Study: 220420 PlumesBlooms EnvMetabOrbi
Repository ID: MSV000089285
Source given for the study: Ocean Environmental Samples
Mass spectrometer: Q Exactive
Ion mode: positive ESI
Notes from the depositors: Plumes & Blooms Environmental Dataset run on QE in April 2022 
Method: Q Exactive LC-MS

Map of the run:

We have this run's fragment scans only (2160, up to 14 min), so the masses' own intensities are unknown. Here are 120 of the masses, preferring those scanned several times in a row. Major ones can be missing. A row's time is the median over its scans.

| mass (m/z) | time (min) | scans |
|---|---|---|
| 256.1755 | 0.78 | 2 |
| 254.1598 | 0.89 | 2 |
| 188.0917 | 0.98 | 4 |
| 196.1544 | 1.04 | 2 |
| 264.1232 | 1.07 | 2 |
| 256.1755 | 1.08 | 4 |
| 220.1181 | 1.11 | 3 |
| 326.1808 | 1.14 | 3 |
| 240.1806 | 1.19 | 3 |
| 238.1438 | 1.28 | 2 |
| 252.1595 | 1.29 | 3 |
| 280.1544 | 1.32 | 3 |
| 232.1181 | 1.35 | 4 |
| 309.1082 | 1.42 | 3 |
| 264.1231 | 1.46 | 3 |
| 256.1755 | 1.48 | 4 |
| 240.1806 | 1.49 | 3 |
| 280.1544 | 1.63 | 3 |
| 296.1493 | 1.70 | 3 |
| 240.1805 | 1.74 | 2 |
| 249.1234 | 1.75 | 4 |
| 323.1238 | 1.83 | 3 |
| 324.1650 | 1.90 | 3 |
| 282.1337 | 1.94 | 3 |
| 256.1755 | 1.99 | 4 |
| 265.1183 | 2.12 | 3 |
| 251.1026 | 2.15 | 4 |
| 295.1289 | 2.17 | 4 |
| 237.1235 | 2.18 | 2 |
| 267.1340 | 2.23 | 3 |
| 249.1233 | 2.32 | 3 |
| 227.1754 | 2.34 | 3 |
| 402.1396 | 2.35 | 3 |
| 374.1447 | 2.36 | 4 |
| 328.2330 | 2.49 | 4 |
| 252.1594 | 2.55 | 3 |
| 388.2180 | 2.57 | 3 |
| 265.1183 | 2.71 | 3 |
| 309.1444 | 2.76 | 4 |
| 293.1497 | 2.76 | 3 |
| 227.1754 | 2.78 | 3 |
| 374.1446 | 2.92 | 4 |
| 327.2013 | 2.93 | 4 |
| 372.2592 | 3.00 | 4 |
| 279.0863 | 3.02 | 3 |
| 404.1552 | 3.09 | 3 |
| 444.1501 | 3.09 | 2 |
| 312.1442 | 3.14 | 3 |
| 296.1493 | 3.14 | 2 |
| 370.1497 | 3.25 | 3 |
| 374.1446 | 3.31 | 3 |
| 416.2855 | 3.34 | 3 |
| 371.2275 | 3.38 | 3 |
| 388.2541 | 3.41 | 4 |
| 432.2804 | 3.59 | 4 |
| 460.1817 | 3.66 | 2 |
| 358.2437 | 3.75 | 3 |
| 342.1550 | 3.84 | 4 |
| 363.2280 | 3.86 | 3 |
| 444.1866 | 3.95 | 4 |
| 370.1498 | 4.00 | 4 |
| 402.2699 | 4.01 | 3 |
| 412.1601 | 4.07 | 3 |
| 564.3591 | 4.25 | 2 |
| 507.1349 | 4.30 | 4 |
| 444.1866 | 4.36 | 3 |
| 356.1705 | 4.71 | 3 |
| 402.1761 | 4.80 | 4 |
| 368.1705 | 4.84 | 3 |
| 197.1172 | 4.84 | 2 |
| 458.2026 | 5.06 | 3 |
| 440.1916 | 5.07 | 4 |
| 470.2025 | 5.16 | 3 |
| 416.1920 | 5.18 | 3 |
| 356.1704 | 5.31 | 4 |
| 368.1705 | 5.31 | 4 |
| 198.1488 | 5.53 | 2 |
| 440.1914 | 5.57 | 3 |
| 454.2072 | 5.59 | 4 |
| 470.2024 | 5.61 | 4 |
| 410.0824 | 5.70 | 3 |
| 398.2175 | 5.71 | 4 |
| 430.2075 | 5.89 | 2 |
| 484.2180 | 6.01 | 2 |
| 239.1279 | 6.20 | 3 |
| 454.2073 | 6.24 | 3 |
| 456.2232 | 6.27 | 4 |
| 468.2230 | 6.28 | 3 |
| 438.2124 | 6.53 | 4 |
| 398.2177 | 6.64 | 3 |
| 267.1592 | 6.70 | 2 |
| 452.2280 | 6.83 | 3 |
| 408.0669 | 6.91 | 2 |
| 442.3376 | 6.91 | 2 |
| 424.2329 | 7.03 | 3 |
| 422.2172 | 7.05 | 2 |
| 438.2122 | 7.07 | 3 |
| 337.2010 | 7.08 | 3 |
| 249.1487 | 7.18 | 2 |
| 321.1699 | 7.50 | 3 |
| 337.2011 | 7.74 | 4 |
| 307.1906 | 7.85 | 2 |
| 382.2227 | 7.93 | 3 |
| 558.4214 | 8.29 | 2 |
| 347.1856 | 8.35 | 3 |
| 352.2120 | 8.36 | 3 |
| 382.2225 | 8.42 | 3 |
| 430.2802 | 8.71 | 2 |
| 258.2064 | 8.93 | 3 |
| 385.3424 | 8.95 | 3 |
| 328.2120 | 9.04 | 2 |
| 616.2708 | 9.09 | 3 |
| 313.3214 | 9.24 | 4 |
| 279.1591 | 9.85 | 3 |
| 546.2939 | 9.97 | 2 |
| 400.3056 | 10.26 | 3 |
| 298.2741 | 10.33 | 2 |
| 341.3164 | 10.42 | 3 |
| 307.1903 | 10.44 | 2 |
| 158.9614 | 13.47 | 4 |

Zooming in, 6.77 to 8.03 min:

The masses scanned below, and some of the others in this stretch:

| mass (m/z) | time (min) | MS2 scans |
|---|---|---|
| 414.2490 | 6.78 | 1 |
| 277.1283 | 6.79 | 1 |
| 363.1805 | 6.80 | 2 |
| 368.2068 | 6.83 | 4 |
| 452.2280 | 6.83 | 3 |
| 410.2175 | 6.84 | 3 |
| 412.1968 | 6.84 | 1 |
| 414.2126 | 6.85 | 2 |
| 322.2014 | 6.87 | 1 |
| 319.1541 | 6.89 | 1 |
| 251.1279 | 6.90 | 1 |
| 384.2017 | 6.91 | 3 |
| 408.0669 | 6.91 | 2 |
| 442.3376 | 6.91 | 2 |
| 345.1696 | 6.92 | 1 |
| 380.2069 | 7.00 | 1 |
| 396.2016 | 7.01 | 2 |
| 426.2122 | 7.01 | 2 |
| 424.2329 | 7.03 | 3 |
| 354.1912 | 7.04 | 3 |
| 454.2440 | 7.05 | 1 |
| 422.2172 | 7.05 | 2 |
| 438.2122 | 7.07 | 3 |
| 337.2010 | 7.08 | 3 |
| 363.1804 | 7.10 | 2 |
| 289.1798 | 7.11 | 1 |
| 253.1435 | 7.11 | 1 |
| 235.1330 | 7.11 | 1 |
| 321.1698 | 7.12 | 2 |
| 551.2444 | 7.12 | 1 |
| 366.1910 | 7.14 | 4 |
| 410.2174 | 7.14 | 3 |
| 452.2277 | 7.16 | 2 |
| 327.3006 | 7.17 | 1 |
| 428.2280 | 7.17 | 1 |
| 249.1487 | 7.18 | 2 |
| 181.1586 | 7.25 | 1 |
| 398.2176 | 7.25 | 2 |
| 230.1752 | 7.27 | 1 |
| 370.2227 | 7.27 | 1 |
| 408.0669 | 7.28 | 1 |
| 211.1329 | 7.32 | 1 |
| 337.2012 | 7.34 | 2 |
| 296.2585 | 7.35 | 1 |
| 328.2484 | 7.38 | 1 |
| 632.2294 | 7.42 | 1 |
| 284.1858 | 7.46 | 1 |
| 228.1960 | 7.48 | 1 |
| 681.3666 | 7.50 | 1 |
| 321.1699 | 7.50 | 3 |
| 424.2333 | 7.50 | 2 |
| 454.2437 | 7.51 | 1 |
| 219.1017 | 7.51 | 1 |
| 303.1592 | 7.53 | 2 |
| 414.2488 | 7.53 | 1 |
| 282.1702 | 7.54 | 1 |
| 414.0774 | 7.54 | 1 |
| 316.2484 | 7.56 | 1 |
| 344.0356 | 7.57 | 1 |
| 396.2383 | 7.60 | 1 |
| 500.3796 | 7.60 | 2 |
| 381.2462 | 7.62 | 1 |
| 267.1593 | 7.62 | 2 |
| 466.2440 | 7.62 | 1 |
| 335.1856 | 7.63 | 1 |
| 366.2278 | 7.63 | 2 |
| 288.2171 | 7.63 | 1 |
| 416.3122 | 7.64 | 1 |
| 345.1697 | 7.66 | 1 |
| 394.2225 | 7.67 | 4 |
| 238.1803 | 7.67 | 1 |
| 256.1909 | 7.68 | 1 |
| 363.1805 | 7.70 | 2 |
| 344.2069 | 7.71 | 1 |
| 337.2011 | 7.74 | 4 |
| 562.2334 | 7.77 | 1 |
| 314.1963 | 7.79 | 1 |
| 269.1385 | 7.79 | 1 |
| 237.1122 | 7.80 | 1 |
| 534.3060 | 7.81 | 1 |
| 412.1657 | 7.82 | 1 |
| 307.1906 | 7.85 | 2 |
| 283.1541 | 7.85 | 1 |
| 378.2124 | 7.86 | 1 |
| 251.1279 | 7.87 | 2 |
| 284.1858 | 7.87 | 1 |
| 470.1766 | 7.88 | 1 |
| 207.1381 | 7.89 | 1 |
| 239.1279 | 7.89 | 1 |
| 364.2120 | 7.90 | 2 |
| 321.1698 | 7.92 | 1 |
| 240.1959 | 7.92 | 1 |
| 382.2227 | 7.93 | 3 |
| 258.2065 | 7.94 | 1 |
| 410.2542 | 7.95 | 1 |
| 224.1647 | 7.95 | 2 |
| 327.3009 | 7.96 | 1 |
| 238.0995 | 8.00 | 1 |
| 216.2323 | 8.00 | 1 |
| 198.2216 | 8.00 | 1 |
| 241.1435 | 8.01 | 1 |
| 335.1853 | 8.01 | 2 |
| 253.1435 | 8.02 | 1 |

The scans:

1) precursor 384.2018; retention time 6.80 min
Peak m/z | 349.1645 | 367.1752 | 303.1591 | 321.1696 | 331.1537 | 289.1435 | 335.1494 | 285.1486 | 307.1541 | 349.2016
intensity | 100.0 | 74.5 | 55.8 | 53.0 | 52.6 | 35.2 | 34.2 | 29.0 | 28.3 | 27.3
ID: The ion is C19H30NO7+.
Peaks:
m/z 367.1752 C19H27O7+ (NH3 lost)
m/z 349.1645 C19H25O6+ (H2O + NH3 lost)
m/z 335.1494 C18H23O6+
m/z 331.1537 C19H23O5+ (2 H2O + NH3 lost)
m/z 321.1696 C18H25O5+ (CH5NO2 lost)
m/z 307.1541 C17H23O5+ (C2H7NO2 lost)
m/z 303.1591 C18H23O4+
m/z 289.1435 C17H21O4+
m/z 285.1486 C18H21O3+

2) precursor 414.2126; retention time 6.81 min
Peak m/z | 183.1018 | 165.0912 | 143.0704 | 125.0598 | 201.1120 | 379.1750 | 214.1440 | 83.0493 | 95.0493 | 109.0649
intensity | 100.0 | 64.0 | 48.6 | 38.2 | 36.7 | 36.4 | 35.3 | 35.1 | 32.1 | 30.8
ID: The ion is C20H32NO8+.
Peaks:
m/z 379.1750 C20H27O7+ (H2O + NH3 lost)
m/z 214.1440 C11H20NO3+
m/z 201.1120 C10H17O4+
m/z 183.1018 C10H15O3+
m/z 165.0912 C10H13O2+
m/z 143.0704 C7H11O3+
m/z 125.0598 C7H9O2+
m/z 109.0649 C7H9O+
m/z 95.0493 C6H7O+
m/z 83.0493 C5H7O+

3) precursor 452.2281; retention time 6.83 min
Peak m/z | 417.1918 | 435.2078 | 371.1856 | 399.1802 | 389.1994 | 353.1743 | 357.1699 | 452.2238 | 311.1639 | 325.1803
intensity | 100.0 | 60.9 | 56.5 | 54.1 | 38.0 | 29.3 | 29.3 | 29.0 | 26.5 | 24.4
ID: Likely formula C23H30O8 ([M+NH4]+, ion C23H34NO8+).
Peaks:
m/z 452.2238 precursor
m/z 417.1918 C23H29O7+ (H2O + NH3 lost)
m/z 399.1802 C23H27O6+ (2 H2O + NH3 lost)
m/z 371.1856 C22H27O5+
m/z 357.1699 C21H25O5+
m/z 353.1743 C22H25O4+
m/z 325.1803 C21H25O3+
m/z 311.1639 C20H23O3+

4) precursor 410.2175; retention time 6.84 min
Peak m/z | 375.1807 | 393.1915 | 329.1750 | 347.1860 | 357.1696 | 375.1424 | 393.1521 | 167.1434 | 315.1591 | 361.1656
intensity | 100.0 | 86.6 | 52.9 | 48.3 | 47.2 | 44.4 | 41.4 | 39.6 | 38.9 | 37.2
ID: Likely formula C21H28O7 ([M+NH4]+, ion C21H32NO7+).
Peaks:
m/z 393.1915 C21H29O7+ (NH3 lost)
m/z 375.1807 C21H27O6+ (H2O + NH3 lost)
m/z 361.1656 C20H25O6+
m/z 357.1696 C21H25O5+ (2 H2O + NH3 lost)
m/z 347.1860 C20H27O5+ (CH5NO2 lost)
m/z 329.1750 C20H25O4+
m/z 315.1591 C19H23O4+
m/z 167.1434 C11H19O+

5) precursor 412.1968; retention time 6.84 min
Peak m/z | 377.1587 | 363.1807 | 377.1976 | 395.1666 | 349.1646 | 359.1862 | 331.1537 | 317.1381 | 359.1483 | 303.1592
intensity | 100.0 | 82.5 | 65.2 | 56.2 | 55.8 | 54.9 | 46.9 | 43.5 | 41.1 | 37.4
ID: Likely formula C20H26O8 ([M+NH4]+, ion C20H30NO8+).
Peaks:
m/z 377.1587 C20H25O7+ (H2O + NH3 lost)
m/z 359.1483 C20H23O6+ (2 H2O + NH3 lost)
m/z 349.1646 C19H25O6+ (CH5NO2 lost)
m/z 331.1537 C19H23O5+
m/z 317.1381 C18H21O5+
m/z 303.1592 C18H23O4+

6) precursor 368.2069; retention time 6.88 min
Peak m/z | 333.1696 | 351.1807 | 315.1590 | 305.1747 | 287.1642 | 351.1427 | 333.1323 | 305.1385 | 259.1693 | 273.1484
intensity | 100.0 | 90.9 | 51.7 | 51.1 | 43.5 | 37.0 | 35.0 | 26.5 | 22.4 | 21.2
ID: Likely formula C19H26O6 ([M+NH4]+, ion C19H30NO6+).
Peaks:
m/z 351.1807 C19H27O6+ (NH3 lost)
m/z 333.1696 C19H25O5+ (H2O + NH3 lost)
m/z 315.1590 C19H23O4+ (2 H2O + NH3 lost)
m/z 305.1747 C18H25O4+ (CH5NO2 lost)
m/z 305.1385 C17H21O5+
m/z 287.1642 C18H23O3+
m/z 273.1484 C17H21O3+
m/z 259.1693 C17H23O2+

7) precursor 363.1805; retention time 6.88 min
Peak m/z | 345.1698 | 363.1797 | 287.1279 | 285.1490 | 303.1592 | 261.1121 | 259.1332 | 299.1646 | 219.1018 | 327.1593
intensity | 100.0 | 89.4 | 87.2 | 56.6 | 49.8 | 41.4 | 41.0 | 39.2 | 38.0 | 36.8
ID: The ion is C20H27O6+.
Peaks:
m/z 363.1797 precursor
m/z 345.1698 C20H25O5+ (H2O lost)
m/z 327.1593 C20H23O4+ (2 H2O lost)
m/z 303.1592 C18H23O4+ (C2H4O2 lost)
m/z 299.1646 C19H23O3+ (CH2O2 + H2O lost)
m/z 287.1279 C17H19O4+ (C3H8O2 lost)
m/z 285.1490 C18H21O3+ (C2H6O3 lost)
m/z 261.1121 C15H17O4+
m/z 259.1332 C16H19O3+
m/z 219.1018 C13H15O3+

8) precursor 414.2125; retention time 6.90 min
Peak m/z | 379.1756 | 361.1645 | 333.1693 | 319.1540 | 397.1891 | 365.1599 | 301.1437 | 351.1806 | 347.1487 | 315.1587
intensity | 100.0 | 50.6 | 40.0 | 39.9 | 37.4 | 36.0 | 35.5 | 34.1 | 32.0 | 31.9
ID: Likely formula C20H28O8 ([M+NH4]+, ion C20H32NO8+).
Peaks:
m/z 379.1756 C20H27O7+ (H2O + NH3 lost)
m/z 365.1599 C19H25O7+
m/z 361.1645 C20H25O6+ (2 H2O + NH3 lost)
m/z 351.1806 C19H27O6+ (CH5NO2 lost)
m/z 347.1487 C19H23O6+
m/z 333.1693 C19H25O5+
m/z 319.1540 C18H23O5+
m/z 315.1587 C19H23O4+
m/z 301.1437 C18H21O4+

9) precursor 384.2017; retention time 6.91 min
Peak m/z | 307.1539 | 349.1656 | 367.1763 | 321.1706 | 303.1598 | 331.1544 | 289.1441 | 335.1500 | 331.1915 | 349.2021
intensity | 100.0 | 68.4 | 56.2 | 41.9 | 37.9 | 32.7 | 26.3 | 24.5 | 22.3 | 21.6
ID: Likely formula C19H26O7 ([M+NH4]+, ion C19H30NO7+).
Peaks:
m/z 367.1763 C19H27O7+ (NH3 lost)
m/z 349.1656 C19H25O6+ (H2O + NH3 lost)
m/z 335.1500 C18H23O6+
m/z 331.1544 C19H23O5+ (2 H2O + NH3 lost)
m/z 321.1706 C18H25O5+ (CH5NO2 lost)
m/z 307.1539 C17H23O5+ (C2H7NO2 lost)
m/z 303.1598 C18H23O4+
m/z 289.1441 C17H21O4+

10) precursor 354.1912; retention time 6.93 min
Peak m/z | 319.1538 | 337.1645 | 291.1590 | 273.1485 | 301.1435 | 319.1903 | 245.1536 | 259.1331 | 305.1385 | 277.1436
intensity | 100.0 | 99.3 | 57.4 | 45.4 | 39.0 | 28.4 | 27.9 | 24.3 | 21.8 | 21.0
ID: Likely formula C18H24O6 ([M+NH4]+, ion C18H28NO6+).
Peaks:
m/z 337.1645 C18H25O6+ (NH3 lost)
m/z 319.1538 C18H23O5+ (H2O + NH3 lost)
m/z 305.1385 C17H21O5+
m/z 301.1435 C18H21O4+ (2 H2O + NH3 lost)
m/z 291.1590 C17H23O4+ (CH5NO2 lost)
m/z 277.1436 C16H21O4+ (C2H7NO2 lost)
m/z 273.1485 C17H21O3+
m/z 259.1331 C16H19O3+
m/z 245.1536 C16H21O2+

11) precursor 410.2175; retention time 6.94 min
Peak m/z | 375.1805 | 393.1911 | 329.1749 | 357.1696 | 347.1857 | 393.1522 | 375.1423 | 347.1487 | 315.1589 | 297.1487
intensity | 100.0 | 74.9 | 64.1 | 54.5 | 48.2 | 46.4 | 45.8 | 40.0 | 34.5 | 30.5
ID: The ion is C21H32NO7+.
Peaks:
m/z 393.1911 C21H29O7+ (NH3 lost)
m/z 375.1805 C21H27O6+ (H2O + NH3 lost)
m/z 357.1696 C21H25O5+ (2 H2O + NH3 lost)
m/z 347.1857 C20H27O5+ (CH5NO2 lost)
m/z 347.1487 C19H23O6+
m/z 329.1749 C20H25O4+
m/z 315.1589 C19H23O4+
m/z 297.1487 C19H21O3+

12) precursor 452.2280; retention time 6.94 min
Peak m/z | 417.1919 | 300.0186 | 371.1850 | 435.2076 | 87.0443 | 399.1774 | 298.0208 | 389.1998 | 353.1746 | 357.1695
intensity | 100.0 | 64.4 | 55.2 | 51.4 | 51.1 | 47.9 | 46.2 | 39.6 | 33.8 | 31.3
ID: Likely formula C23H30O8 ([M+NH4]+, ion C23H34NO8+).
Peaks:
m/z 417.1919 C23H29O7+ (H2O + NH3 lost)
m/z 371.1850 C22H27O5+
m/z 357.1695 C21H25O5+
m/z 353.1746 C22H25O4+
m/z 87.0443 C4H7O2+

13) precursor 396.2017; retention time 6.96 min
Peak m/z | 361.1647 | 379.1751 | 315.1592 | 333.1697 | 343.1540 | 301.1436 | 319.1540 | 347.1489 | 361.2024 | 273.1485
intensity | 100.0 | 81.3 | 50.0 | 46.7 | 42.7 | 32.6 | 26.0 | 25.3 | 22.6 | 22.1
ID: Likely formula C20H26O7 ([M+NH4]+, ion C20H30NO7+).
Peaks:
m/z 379.1751 C20H27O7+ (NH3 lost)
m/z 361.1647 C20H25O6+ (H2O + NH3 lost)
m/z 347.1489 C19H23O6+
m/z 343.1540 C20H23O5+ (2 H2O + NH3 lost)
m/z 333.1697 C19H25O5+ (CH5NO2 lost)
m/z 319.1540 C18H23O5+ (C2H7NO2 lost)
m/z 315.1592 C19H23O4+
m/z 301.1436 C18H21O4+
m/z 273.1485 C17H21O3+

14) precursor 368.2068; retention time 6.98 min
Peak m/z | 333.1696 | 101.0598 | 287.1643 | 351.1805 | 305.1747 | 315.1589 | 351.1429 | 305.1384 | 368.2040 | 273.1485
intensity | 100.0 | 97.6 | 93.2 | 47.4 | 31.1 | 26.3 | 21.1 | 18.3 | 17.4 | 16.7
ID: Likely formula C19H26O6 ([M+NH4]+, ion C19H30NO6+).
Peaks:
m/z 368.2040 precursor
m/z 351.1805 C19H27O6+ (NH3 lost)
m/z 333.1696 C19H25O5+ (H2O + NH3 lost)
m/z 315.1589 C19H23O4+ (2 H2O + NH3 lost)
m/z 305.1747 C18H25O4+ (CH5NO2 lost)
m/z 305.1384 C17H21O5+
m/z 287.1643 C18H23O3+
m/z 273.1485 C17H21O3+
m/z 101.0598 C5H9O2+

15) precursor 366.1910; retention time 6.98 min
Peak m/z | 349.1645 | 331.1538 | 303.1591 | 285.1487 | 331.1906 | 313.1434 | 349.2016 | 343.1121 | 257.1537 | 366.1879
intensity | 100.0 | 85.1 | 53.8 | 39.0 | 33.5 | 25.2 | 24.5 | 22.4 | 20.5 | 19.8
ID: Likely formula C19H24O6 ([M+NH4]+, ion C19H28NO6+).
Peaks:
m/z 366.1879 precursor
m/z 349.1645 C19H25O6+ (NH3 lost)
m/z 331.1538 C19H23O5+ (H2O + NH3 lost)
m/z 313.1434 C19H21O4+ (2 H2O + NH3 lost)
m/z 303.1591 C18H23O4+ (CH5NO2 lost)
m/z 285.1487 C18H21O3+
m/z 257.1537 C17H21O2+

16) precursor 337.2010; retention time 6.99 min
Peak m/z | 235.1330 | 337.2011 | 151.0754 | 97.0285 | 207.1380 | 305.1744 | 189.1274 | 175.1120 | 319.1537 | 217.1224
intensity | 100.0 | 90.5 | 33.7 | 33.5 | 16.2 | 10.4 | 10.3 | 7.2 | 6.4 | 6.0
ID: The ion is C19H29O5+.
Peaks:
m/z 337.2011 precursor
m/z 305.1744 C18H25O4+ (CH4O lost)
m/z 235.1330 C14H19O3+
m/z 217.1224 C14H17O2+
m/z 207.1380 C13H19O2+
m/z 189.1274 C13H17O+
m/z 175.1120 C12H15O+
m/z 151.0754 C9H11O2+
m/z 97.0285 C5H5O2+

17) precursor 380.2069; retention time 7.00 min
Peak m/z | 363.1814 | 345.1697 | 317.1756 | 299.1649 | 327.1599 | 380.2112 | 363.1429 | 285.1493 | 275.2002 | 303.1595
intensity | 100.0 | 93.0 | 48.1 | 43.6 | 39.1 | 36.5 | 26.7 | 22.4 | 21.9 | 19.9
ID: Likely formula C20H26O6 ([M+NH4]+, ion C20H30NO6+).
Peaks:
m/z 380.2112 precursor
m/z 363.1814 C20H27O6+ (NH3 lost)
m/z 345.1697 C20H25O5+ (H2O + NH3 lost)
m/z 327.1599 C20H23O4+ (2 H2O + NH3 lost)
m/z 317.1756 C19H25O4+ (CH5NO2 lost)
m/z 303.1595 C18H23O4+ (C2H7NO2 lost)
m/z 299.1649 C19H23O3+
m/z 285.1493 C18H21O3+
m/z 275.2002 C18H27O2+

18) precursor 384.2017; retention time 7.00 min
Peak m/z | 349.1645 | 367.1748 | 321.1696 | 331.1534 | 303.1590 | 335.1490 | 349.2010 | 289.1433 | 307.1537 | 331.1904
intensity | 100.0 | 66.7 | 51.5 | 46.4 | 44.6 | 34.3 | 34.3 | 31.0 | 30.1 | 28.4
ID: Likely formula C19H26O7 ([M+NH4]+, ion C19H30NO7+).
Peaks:
m/z 367.1748 C19H27O7+ (NH3 lost)
m/z 349.1645 C19H25O6+ (H2O + NH3 lost)
m/z 335.1490 C18H23O6+
m/z 331.1534 C19H23O5+ (2 H2O + NH3 lost)
m/z 321.1696 C18H25O5+ (CH5NO2 lost)
m/z 307.1537 C17H23O5+ (C2H7NO2 lost)
m/z 303.1590 C18H23O4+
m/z 289.1433 C17H21O4+

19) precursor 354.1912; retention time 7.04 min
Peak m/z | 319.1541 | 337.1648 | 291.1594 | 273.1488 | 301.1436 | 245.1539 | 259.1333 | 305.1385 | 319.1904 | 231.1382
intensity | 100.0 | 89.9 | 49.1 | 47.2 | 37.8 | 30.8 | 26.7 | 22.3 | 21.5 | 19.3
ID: Likely formula C18H24O6 ([M+NH4]+, ion C18H28NO6+).
Peaks:
m/z 337.1648 C18H25O6+ (NH3 lost)
m/z 319.1541 C18H23O5+ (H2O + NH3 lost)
m/z 305.1385 C17H21O5+
m/z 301.1436 C18H21O4+ (2 H2O + NH3 lost)
m/z 291.1594 C17H23O4+ (CH5NO2 lost)
m/z 273.1488 C17H21O3+
m/z 259.1333 C16H19O3+
m/z 245.1539 C16H21O2+
m/z 231.1382 C15H19O2+

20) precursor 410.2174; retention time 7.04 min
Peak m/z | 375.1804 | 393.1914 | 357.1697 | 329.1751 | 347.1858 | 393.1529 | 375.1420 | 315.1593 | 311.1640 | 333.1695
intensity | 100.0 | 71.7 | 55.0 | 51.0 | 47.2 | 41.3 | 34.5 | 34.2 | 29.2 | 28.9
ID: Likely formula C21H28O7 ([M+NH4]+, ion C21H32NO7+).
Peaks:
m/z 393.1914 C21H29O7+ (NH3 lost)
m/z 375.1804 C21H27O6+ (H2O + NH3 lost)
m/z 357.1697 C21H25O5+ (2 H2O + NH3 lost)
m/z 347.1858 C20H27O5+ (CH5NO2 lost)
m/z 333.1695 C19H25O5+ (C2H7NO2 lost)
m/z 329.1751 C20H25O4+
m/z 315.1593 C19H23O4+
m/z 311.1640 C20H23O3+

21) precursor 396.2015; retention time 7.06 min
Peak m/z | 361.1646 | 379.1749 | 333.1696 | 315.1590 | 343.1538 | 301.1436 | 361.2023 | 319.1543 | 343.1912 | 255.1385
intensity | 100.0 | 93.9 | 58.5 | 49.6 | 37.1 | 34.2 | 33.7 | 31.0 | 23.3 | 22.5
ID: Likely formula C20H26O7 ([M+NH4]+, ion C20H30NO7+).
Peaks:
m/z 379.1749 C20H27O7+ (NH3 lost)
m/z 361.1646 C20H25O6+ (H2O + NH3 lost)
m/z 343.1538 C20H23O5+ (2 H2O + NH3 lost)
m/z 333.1696 C19H25O5+ (CH5NO2 lost)
m/z 319.1543 C18H23O5+ (C2H7NO2 lost)
m/z 315.1590 C19H23O4+
m/z 301.1436 C18H21O4+
m/z 255.1385 C17H19O2+

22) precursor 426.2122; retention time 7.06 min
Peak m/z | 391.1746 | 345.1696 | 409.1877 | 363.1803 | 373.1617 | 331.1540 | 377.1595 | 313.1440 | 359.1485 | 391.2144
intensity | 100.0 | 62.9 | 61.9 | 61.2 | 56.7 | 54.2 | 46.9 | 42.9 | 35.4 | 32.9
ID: Likely formula C21H28O8 ([M+NH4]+, ion C21H32NO8+).
Peaks:
m/z 391.1746 C21H27O7+ (H2O + NH3 lost)
m/z 377.1595 C20H25O7+
m/z 363.1803 C20H27O6+ (CH5NO2 lost)
m/z 359.1485 C20H23O6+
m/z 345.1696 C20H25O5+
m/z 331.1540 C19H23O5+
m/z 313.1440 C19H21O4+

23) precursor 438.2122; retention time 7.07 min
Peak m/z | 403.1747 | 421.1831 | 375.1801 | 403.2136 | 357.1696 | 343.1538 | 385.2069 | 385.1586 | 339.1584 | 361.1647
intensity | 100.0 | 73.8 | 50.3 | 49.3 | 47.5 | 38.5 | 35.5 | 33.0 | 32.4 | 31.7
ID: Likely formula C22H28O8 ([M+NH4]+, ion C22H32NO8+).
Peaks:
m/z 403.1747 C22H27O7+ (H2O + NH3 lost)
m/z 375.1801 C21H27O6+ (CH5NO2 lost)
m/z 361.1647 C20H25O6+ (C2H7NO2 lost)
m/z 357.1696 C21H25O5+
m/z 343.1538 C20H23O5+
m/z 339.1584 C21H23O4+

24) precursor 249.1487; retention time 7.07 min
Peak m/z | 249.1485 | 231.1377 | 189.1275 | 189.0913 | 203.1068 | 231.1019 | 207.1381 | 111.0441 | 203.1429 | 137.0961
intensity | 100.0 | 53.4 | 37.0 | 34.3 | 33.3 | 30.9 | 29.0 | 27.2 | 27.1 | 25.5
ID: The ion is C15H21O3+.
Peaks:
m/z 249.1485 precursor
m/z 231.1377 C15H19O2+ (H2O lost)
m/z 207.1381 C13H19O2+ (C2H2O lost)
m/z 203.1429 C14H19O+ (CH2O2 lost)
m/z 203.1068 C13H15O2+ (C2H6O lost)
m/z 189.1275 C13H17O+ (C2H4O2 lost)
m/z 189.0913 C12H13O2+ (C3H8O lost)
m/z 137.0961 C9H13O+
m/z 111.0441 C6H7O2+

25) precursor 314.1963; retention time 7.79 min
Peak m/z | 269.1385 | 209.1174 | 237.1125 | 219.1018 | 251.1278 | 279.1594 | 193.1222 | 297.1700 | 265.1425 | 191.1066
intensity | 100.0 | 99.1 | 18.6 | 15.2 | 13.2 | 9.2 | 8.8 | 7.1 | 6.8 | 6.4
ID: Likely formula C16H24O5 ([M+NH4]+, ion C16H28NO5+).
Peaks:
m/z 297.1700 C16H25O5+ (NH3 lost)
m/z 279.1594 C16H23O4+ (H2O + NH3 lost)
m/z 269.1385 C14H21O5+ (C2H7N lost)
m/z 251.1278 C14H19O4+
m/z 237.1125 C13H17O4+
m/z 219.1018 C13H15O3+
m/z 209.1174 C12H17O3+
m/z 193.1222 C12H17O2+

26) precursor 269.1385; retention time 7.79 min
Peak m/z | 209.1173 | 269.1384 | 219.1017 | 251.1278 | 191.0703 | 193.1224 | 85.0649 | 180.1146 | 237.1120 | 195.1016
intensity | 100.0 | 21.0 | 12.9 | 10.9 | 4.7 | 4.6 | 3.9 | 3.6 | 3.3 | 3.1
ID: The ion is C14H21O5+.
Peaks:
m/z 269.1384 precursor
m/z 251.1278 C14H19O4+ (H2O lost)
m/z 219.1017 C13H15O3+
m/z 209.1173 C12H17O3+ (C2H4O2 lost)
m/z 193.1224 C12H17O2+ (C2H4O3 lost)
m/z 191.0703 C11H11O3+

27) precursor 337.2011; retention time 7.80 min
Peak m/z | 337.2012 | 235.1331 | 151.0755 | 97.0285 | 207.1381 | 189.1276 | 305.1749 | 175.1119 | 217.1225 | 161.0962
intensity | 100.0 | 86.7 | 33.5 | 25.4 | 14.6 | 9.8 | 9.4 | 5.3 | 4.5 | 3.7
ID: Likely formula C19H28O5 ([M+H]+, ion C19H29O5+).
Peaks:
m/z 337.2012 precursor
m/z 305.1749 C18H25O4+ (CH4O lost)
m/z 235.1331 C14H19O3+
m/z 217.1225 C14H17O2+
m/z 207.1381 C13H19O2+
m/z 189.1276 C13H17O+
m/z 175.1119 C12H15O+
m/z 161.0962 C11H13O+
m/z 151.0755 C9H11O2+
m/z 97.0285 C5H5O2+

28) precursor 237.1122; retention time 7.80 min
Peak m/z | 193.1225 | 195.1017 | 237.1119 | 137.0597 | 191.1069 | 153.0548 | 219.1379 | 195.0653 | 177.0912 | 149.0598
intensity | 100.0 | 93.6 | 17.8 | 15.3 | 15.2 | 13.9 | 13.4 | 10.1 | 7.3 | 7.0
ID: The ion is C13H17O4+.
Peaks:
m/z 237.1119 precursor
m/z 195.1017 C11H15O3+ (C2H2O lost)
m/z 195.0653 C10H11O4+ (C3H6 lost)
m/z 193.1225 C12H17O2+ (CO2 lost)
m/z 191.1069 C12H15O2+ (CH2O2 lost)
m/z 177.0912 C11H13O2+ (C2H4O2 lost)
m/z 153.0548 C8H9O3+ (C5H8O lost)
m/z 149.0598 C9H9O2+ (C4H8O2 lost)
m/z 137.0597 C8H9O2+

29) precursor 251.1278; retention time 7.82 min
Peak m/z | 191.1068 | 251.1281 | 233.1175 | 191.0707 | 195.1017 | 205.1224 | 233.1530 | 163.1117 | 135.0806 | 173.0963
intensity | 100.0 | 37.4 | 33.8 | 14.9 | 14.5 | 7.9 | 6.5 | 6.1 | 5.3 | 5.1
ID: Likely formula C14H18O4 ([M+H]+, ion C14H19O4+).
Peaks:
m/z 251.1281 precursor
m/z 233.1175 C14H17O3+ (H2O lost)
m/z 205.1224 C13H17O2+ (CH2O2 lost)
m/z 195.1017 C11H15O3+ (C3H4O lost)
m/z 191.1068 C12H15O2+ (C2H4O2 lost)
m/z 191.0707 C11H11O3+ (C3H8O lost)
m/z 173.0963 C12H13O+ (C2H6O3 lost)
m/z 163.1117 C11H15O+ (C3H4O3 lost)
m/z 135.0806 C9H11O+

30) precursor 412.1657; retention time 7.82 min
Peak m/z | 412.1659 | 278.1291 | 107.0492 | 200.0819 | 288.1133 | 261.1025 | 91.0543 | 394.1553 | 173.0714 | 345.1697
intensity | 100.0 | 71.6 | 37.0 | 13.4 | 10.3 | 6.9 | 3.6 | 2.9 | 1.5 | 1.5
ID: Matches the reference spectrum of Coelenteramide. Formula C25H21N3O3, ion [M+H]+, structure O=C(Cc1ccc(O)cc1)Nc1ncc(-c2ccc(O)cc2)nc1Cc1ccccc1. Belongs to Benzenoids / Benzene and substituted derivatives.
Peaks:
m/z 412.1659 precursor
m/z 394.1553 C25H20N3O2+ (H2O lost)
m/z 288.1133 C18H14N3O+
m/z 278.1291 C17H16N3O+ from *Nc1ncc(-c2ccc(O)cc2)nc1Cc1ccccc1
m/z 261.1025 C17H13N2O+ from *c1ncc(-c2ccc(O)cc2)nc1Cc1ccccc1
m/z 200.0819 C11H10N3O+
m/z 107.0492 C7H7O+ hydroxybenzyl
m/z 91.0543 C7H7+ benzyl/tropylium

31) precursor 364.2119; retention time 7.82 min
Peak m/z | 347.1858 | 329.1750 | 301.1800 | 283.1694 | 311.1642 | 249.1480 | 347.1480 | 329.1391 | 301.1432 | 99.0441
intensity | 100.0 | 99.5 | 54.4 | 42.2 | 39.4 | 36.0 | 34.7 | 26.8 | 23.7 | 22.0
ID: The ion is C20H30NO5+.
Peaks:
m/z 347.1858 C20H27O5+ (NH3 lost)
m/z 329.1750 C20H25O4+ (H2O + NH3 lost)
m/z 311.1642 C20H23O3+ (2 H2O + NH3 lost)
m/z 301.1800 C19H25O3+ (CH5NO2 lost)
m/z 301.1432 C18H21O4+
m/z 283.1694 C19H23O2+
m/z 249.1480 C15H21O3+
m/z 99.0441 C5H7O2+

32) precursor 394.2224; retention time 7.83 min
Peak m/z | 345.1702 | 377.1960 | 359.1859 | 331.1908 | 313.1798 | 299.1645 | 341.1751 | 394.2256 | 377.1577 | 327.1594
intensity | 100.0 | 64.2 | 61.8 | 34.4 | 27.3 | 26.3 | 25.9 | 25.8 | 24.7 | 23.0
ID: Likely formula C21H28O6 ([M+NH4]+, ion C21H32NO6+).
Peaks:
m/z 394.2256 precursor
m/z 377.1960 C21H29O6+ (NH3 lost)
m/z 359.1859 C21H27O5+ (H2O + NH3 lost)
m/z 345.1702 C20H25O5+
m/z 341.1751 C21H25O4+ (2 H2O + NH3 lost)
m/z 331.1908 C20H27O4+ (CH5NO2 lost)
m/z 327.1594 C20H23O4+
m/z 313.1798 C20H25O3+
m/z 299.1645 C19H23O3+

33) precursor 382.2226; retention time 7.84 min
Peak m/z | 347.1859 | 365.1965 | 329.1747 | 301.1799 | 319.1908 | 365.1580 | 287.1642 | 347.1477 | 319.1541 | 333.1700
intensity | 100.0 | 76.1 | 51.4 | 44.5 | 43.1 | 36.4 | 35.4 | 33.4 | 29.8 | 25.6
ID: Likely formula C20H28O6 ([M+NH4]+, ion C20H32NO6+).
Peaks:
m/z 365.1965 C20H29O6+ (NH3 lost)
m/z 347.1859 C20H27O5+ (H2O + NH3 lost)
m/z 333.1700 C19H25O5+
m/z 329.1747 C20H25O4+ (2 H2O + NH3 lost)
m/z 319.1908 C19H27O4+ (CH5NO2 lost)
m/z 319.1541 C18H23O5+
m/z 301.1799 C19H25O3+
m/z 287.1642 C18H23O3+

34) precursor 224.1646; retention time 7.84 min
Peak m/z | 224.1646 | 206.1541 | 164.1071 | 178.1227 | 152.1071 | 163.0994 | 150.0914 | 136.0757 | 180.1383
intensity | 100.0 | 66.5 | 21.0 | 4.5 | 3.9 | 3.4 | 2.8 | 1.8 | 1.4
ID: Likely formula C13H21NO2 ([M+H]+, ion C13H22NO2+).
Peaks:
m/z 224.1646 precursor
m/z 206.1541 C13H20NO+ (H2O lost)
m/z 178.1227 C11H16NO+ (C2H6O lost)
m/z 164.1071 C10H14NO+ (C3H8O lost)
m/z 152.1071 C9H14NO+ (C4H8O lost)
m/z 150.0914 C9H12NO+ (C4H10O lost)

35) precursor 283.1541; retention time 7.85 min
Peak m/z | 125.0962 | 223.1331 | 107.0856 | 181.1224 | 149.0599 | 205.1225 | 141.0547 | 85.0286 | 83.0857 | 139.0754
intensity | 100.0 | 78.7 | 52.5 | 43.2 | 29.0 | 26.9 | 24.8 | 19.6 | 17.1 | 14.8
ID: The ion is C15H23O5+.
Peaks:
m/z 223.1331 C13H19O3+ (C2H4O2 lost)
m/z 205.1225 C13H17O2+ (C2H6O3 lost)
m/z 181.1224 C11H17O2+
m/z 149.0599 C9H9O2+
m/z 141.0547 C7H9O3+
m/z 139.0754 C8H11O2+
m/z 125.0962 C8H13O+
m/z 107.0856 C8H11+
m/z 85.0286 C4H5O2+
m/z 83.0857 C6H11+

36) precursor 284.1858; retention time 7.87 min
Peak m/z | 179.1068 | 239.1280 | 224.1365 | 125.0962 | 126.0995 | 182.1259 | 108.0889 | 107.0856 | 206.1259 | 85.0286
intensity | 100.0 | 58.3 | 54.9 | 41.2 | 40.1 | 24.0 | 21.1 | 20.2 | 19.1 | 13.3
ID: Likely formula C15H22O4 ([M+NH4]+, ion C15H26NO4+).
Peaks:
m/z 239.1280 C13H19O4+ (C2H7N lost)
m/z 179.1068 C11H15O2+
m/z 125.0962 C8H13O+
m/z 107.0856 C8H11+
m/z 85.0286 C4H5O2+

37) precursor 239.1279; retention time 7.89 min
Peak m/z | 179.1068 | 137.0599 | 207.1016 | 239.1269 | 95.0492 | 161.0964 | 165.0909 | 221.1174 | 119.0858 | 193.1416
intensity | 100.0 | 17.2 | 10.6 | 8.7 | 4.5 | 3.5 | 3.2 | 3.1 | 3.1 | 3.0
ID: The ion is C13H19O4+.
Peaks:
m/z 239.1269 precursor
m/z 207.1016 C12H15O3+ (CH4O lost)
m/z 179.1068 C11H15O2+ (C2H4O2 lost)
m/z 137.0599 C8H9O2+
m/z 95.0492 C6H7O+

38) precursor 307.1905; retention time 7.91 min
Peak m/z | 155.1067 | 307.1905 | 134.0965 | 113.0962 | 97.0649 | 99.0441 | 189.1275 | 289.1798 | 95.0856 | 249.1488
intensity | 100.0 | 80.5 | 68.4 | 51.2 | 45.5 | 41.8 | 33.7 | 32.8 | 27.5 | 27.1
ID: The ion is C18H27O4+.
Peaks:
m/z 307.1905 precursor
m/z 289.1798 C18H25O3+ (H2O lost)
m/z 249.1488 C15H21O3+ (C3H6O lost)
m/z 189.1275 C13H17O+
m/z 155.1067 C9H15O2+
m/z 113.0962 C7H13O+
m/z 99.0441 C5H7O2+
m/z 97.0649 C6H9O+
m/z 95.0856 C7H11+

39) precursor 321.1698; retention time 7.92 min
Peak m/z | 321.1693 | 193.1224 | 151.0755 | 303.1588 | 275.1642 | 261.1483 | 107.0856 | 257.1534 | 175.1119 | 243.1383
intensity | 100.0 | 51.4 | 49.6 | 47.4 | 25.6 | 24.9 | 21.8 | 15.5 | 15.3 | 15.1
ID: Likely formula C18H24O5 ([M+H]+, ion C18H25O5+).
Peaks:
m/z 321.1693 precursor
m/z 303.1588 C18H23O4+ (H2O lost)
m/z 275.1642 C17H23O3+ (CH2O2 lost)
m/z 261.1483 C16H21O3+ (C2H4O2 lost)
m/z 257.1534 C17H21O2+ (CH2O2 + H2O lost)
m/z 243.1383 C16H19O2+ (C2H6O3 lost)
m/z 193.1224 C12H17O2+
m/z 175.1119 C12H15O+
m/z 151.0755 C9H11O2+
m/z 107.0856 C8H11+

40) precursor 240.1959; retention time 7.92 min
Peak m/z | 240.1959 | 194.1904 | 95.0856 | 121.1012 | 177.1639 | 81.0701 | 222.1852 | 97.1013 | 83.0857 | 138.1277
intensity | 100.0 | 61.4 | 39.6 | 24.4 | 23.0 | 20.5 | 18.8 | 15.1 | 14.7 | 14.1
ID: The ion is C14H26NO2+.
Peaks:
m/z 240.1959 precursor
m/z 222.1852 C14H24NO+ (H2O lost)
m/z 194.1904 C13H24N+ (CH2O2 lost)
m/z 177.1639 C13H21+ (CH5NO2 lost)
m/z 138.1277 C9H16N+
m/z 121.1012 C9H13+
m/z 97.1013 C7H13+
m/z 95.0856 C7H11+
m/z 83.0857 C6H11+
m/z 81.0701 C6H9+

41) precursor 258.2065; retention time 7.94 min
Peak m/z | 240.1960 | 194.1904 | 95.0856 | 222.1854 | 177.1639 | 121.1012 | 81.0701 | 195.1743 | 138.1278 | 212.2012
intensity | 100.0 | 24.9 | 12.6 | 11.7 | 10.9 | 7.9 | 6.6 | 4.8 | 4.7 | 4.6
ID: Likely formula C14H27NO3 ([M+H]+, ion C14H28NO3+). Likely class: Fatty Acyls.
Peaks:
m/z 240.1960 C14H26NO2+ (H2O lost)
m/z 222.1854 C14H24NO+ (2 H2O lost)
m/z 212.2012 C13H26NO+ (CH2O2 lost)
m/z 195.1743 C13H23O+ (CH5NO2 lost)
m/z 194.1904 C13H24N+ (CH2O2 + H2O lost)
m/z 177.1639 C13H21+
m/z 138.1278 C9H16N+
m/z 121.1012 C9H13+
m/z 95.0856 C7H11+
m/z 81.0701 C6H9+
Structure candidates for C14H27NO3 [M+H]+, most likely first:
14-amino-14-oxotetradecanoic acid, NC(=O)CCCCCCCCCCCCC(=O)O (in silico): 12%
14-amino-7-oxotetradecanoic acid, NCCCCCCCC(=O)CCCCCC(=O)O: 6%
not listed: 82%

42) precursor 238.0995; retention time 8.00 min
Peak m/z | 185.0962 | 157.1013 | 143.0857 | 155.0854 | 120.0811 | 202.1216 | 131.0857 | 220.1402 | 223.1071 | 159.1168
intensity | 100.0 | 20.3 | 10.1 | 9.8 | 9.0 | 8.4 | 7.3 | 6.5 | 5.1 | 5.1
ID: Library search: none. Tentative formulas, best first: C13H17ClNO+ 0.58. Top candidate: [M+H]+ of C13H16ClNO. If C13H17ClNO+: fragment formulas: 159.1168 C12H15+, 157.1013 C12H13+, 155.0854 C12H11+, 143.0857 C11H11+, 131.0857 C10H11+, 120.0811 C8H10N+.

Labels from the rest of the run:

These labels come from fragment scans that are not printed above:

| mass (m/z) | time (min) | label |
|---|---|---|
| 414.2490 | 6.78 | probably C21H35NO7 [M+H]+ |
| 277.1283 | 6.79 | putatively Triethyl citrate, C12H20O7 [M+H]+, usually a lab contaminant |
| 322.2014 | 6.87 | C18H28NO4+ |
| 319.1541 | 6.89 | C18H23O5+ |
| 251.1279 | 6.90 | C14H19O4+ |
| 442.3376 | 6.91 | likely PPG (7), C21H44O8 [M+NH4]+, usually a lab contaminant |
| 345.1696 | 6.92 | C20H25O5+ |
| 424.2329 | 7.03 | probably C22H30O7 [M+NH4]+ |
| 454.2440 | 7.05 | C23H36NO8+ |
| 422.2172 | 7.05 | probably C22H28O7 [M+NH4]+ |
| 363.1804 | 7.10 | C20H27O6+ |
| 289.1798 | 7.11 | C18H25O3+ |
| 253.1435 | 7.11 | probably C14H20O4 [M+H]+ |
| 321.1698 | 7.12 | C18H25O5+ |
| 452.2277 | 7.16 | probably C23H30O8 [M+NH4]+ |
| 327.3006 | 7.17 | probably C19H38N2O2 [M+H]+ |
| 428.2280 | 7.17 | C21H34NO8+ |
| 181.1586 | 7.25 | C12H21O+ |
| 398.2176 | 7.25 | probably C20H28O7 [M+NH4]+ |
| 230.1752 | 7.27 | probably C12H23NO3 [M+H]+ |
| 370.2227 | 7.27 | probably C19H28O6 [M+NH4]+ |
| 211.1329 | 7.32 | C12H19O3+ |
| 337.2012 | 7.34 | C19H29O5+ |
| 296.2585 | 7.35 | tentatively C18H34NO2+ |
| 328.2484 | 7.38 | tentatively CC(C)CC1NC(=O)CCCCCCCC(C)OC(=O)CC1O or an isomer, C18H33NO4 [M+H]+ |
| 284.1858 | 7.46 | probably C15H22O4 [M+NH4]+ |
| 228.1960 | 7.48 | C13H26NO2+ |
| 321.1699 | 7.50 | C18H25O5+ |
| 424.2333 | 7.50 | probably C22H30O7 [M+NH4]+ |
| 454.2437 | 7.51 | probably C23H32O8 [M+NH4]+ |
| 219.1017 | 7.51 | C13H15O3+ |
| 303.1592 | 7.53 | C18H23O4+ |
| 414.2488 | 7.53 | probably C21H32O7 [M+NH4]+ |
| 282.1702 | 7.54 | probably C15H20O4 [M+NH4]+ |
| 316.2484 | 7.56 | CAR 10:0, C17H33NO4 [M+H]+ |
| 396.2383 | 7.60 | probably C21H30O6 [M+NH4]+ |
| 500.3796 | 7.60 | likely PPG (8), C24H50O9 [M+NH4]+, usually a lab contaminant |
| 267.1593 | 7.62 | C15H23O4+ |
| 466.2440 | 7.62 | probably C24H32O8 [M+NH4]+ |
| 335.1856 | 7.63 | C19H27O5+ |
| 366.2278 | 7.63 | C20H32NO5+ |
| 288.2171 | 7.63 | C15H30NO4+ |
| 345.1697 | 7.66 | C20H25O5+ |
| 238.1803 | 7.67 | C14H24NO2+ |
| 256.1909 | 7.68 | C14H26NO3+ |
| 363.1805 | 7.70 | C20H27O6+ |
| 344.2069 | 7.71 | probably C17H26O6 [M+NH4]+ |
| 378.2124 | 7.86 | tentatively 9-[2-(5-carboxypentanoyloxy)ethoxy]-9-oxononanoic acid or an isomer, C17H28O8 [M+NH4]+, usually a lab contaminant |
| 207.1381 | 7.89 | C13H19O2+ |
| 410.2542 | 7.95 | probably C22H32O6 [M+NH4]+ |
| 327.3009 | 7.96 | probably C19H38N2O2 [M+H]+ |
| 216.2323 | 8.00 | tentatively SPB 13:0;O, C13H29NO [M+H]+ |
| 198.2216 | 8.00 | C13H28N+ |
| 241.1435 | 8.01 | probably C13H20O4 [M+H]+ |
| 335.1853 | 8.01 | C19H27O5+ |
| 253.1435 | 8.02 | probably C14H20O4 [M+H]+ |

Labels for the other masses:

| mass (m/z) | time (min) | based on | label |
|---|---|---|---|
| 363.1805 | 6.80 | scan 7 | C20H27O6+ |
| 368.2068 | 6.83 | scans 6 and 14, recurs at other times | probably C19H26O6 [M+NH4]+ (perhaps background, or a peak's tail) |
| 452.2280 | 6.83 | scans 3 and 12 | probably C23H30O8 [M+NH4]+ |
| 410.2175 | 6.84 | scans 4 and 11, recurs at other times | probably C21H28O7 [M+NH4]+ (perhaps background, or a peak's tail) |
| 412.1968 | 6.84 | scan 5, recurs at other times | probably C20H26O8 [M+NH4]+ (perhaps background, or a peak's tail) |
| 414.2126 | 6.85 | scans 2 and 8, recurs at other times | probably C20H28O8 [M+NH4]+ (perhaps background, or a peak's tail) |
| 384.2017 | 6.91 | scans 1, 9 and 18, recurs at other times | probably C19H26O7 [M+NH4]+ (perhaps background, or a peak's tail) |
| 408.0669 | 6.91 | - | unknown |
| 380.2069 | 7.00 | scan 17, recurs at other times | probably C20H26O6 [M+NH4]+ (perhaps background, or a peak's tail) |
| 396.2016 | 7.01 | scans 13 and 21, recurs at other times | probably C20H26O7 [M+NH4]+ (perhaps background, or a peak's tail) |
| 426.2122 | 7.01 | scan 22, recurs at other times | probably C21H28O8 [M+NH4]+ (perhaps background, or a peak's tail) |
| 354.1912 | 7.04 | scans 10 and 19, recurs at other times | probably C18H24O6 [M+NH4]+ (perhaps background, or a peak's tail) |
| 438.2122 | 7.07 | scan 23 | probably C22H28O8 [M+NH4]+ |
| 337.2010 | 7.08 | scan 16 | C19H29O5+ |
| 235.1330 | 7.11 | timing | probably [M+H-H2O]+ of the molecule that gives 253.1435 (C14H20O4) |
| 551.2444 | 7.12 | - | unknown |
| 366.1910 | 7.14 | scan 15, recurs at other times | probably C19H24O6 [M+NH4]+ (perhaps background, or a peak's tail) |
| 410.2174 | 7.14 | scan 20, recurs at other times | probably C21H28O7 [M+NH4]+ (perhaps background, or a peak's tail) |
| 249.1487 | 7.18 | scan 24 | C15H21O3+ |
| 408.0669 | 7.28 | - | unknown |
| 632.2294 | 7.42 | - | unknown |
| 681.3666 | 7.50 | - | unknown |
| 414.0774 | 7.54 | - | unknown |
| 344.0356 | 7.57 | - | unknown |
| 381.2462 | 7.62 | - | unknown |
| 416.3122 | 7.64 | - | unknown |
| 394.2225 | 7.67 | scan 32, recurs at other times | probably C21H28O6 [M+NH4]+ (perhaps background, or a peak's tail) |
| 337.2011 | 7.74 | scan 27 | probably C19H28O5 [M+H]+ |
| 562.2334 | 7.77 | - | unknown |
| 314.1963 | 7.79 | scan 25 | probably C16H24O5 [M+NH4]+ |
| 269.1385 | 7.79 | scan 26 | C14H21O5+ |
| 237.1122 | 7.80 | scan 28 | C13H17O4+ |
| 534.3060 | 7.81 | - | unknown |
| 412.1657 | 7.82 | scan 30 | putatively Coelenteramide, C25H21N3O3 [M+H]+ |
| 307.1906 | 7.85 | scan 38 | C18H27O4+ |
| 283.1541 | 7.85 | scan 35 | C15H23O5+ |
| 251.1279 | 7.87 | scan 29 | probably C14H18O4 [M+H]+ |
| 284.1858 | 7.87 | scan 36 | probably C15H22O4 [M+NH4]+ |
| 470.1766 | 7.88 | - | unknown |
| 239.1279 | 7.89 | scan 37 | C13H19O4+ |
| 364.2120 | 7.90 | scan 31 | C20H30NO5+ |
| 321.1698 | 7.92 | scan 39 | probably C18H24O5 [M+H]+ |
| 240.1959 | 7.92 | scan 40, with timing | probably [M+H-H2O]+ of the molecule that gives 258.2065 (C14H27NO3) |
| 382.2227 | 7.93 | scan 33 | probably C20H28O6 [M+NH4]+ |
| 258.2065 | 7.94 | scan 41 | probably C14H27NO3 [M+H]+ |
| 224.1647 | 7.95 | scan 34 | probably C13H21NO2 [M+H]+ |
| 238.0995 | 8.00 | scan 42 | unknown |

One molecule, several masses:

- At 7.11 min, 2 masses probably come from one molecule, C14H20O4: 253.1435 [M+H]+ and 235.1330 [M+H-H2O]+.
- At 7.94 min, 2 masses probably come from one molecule, C14H27NO3: 258.2065 [M+H]+ and 240.1959 [M+H-H2O]+.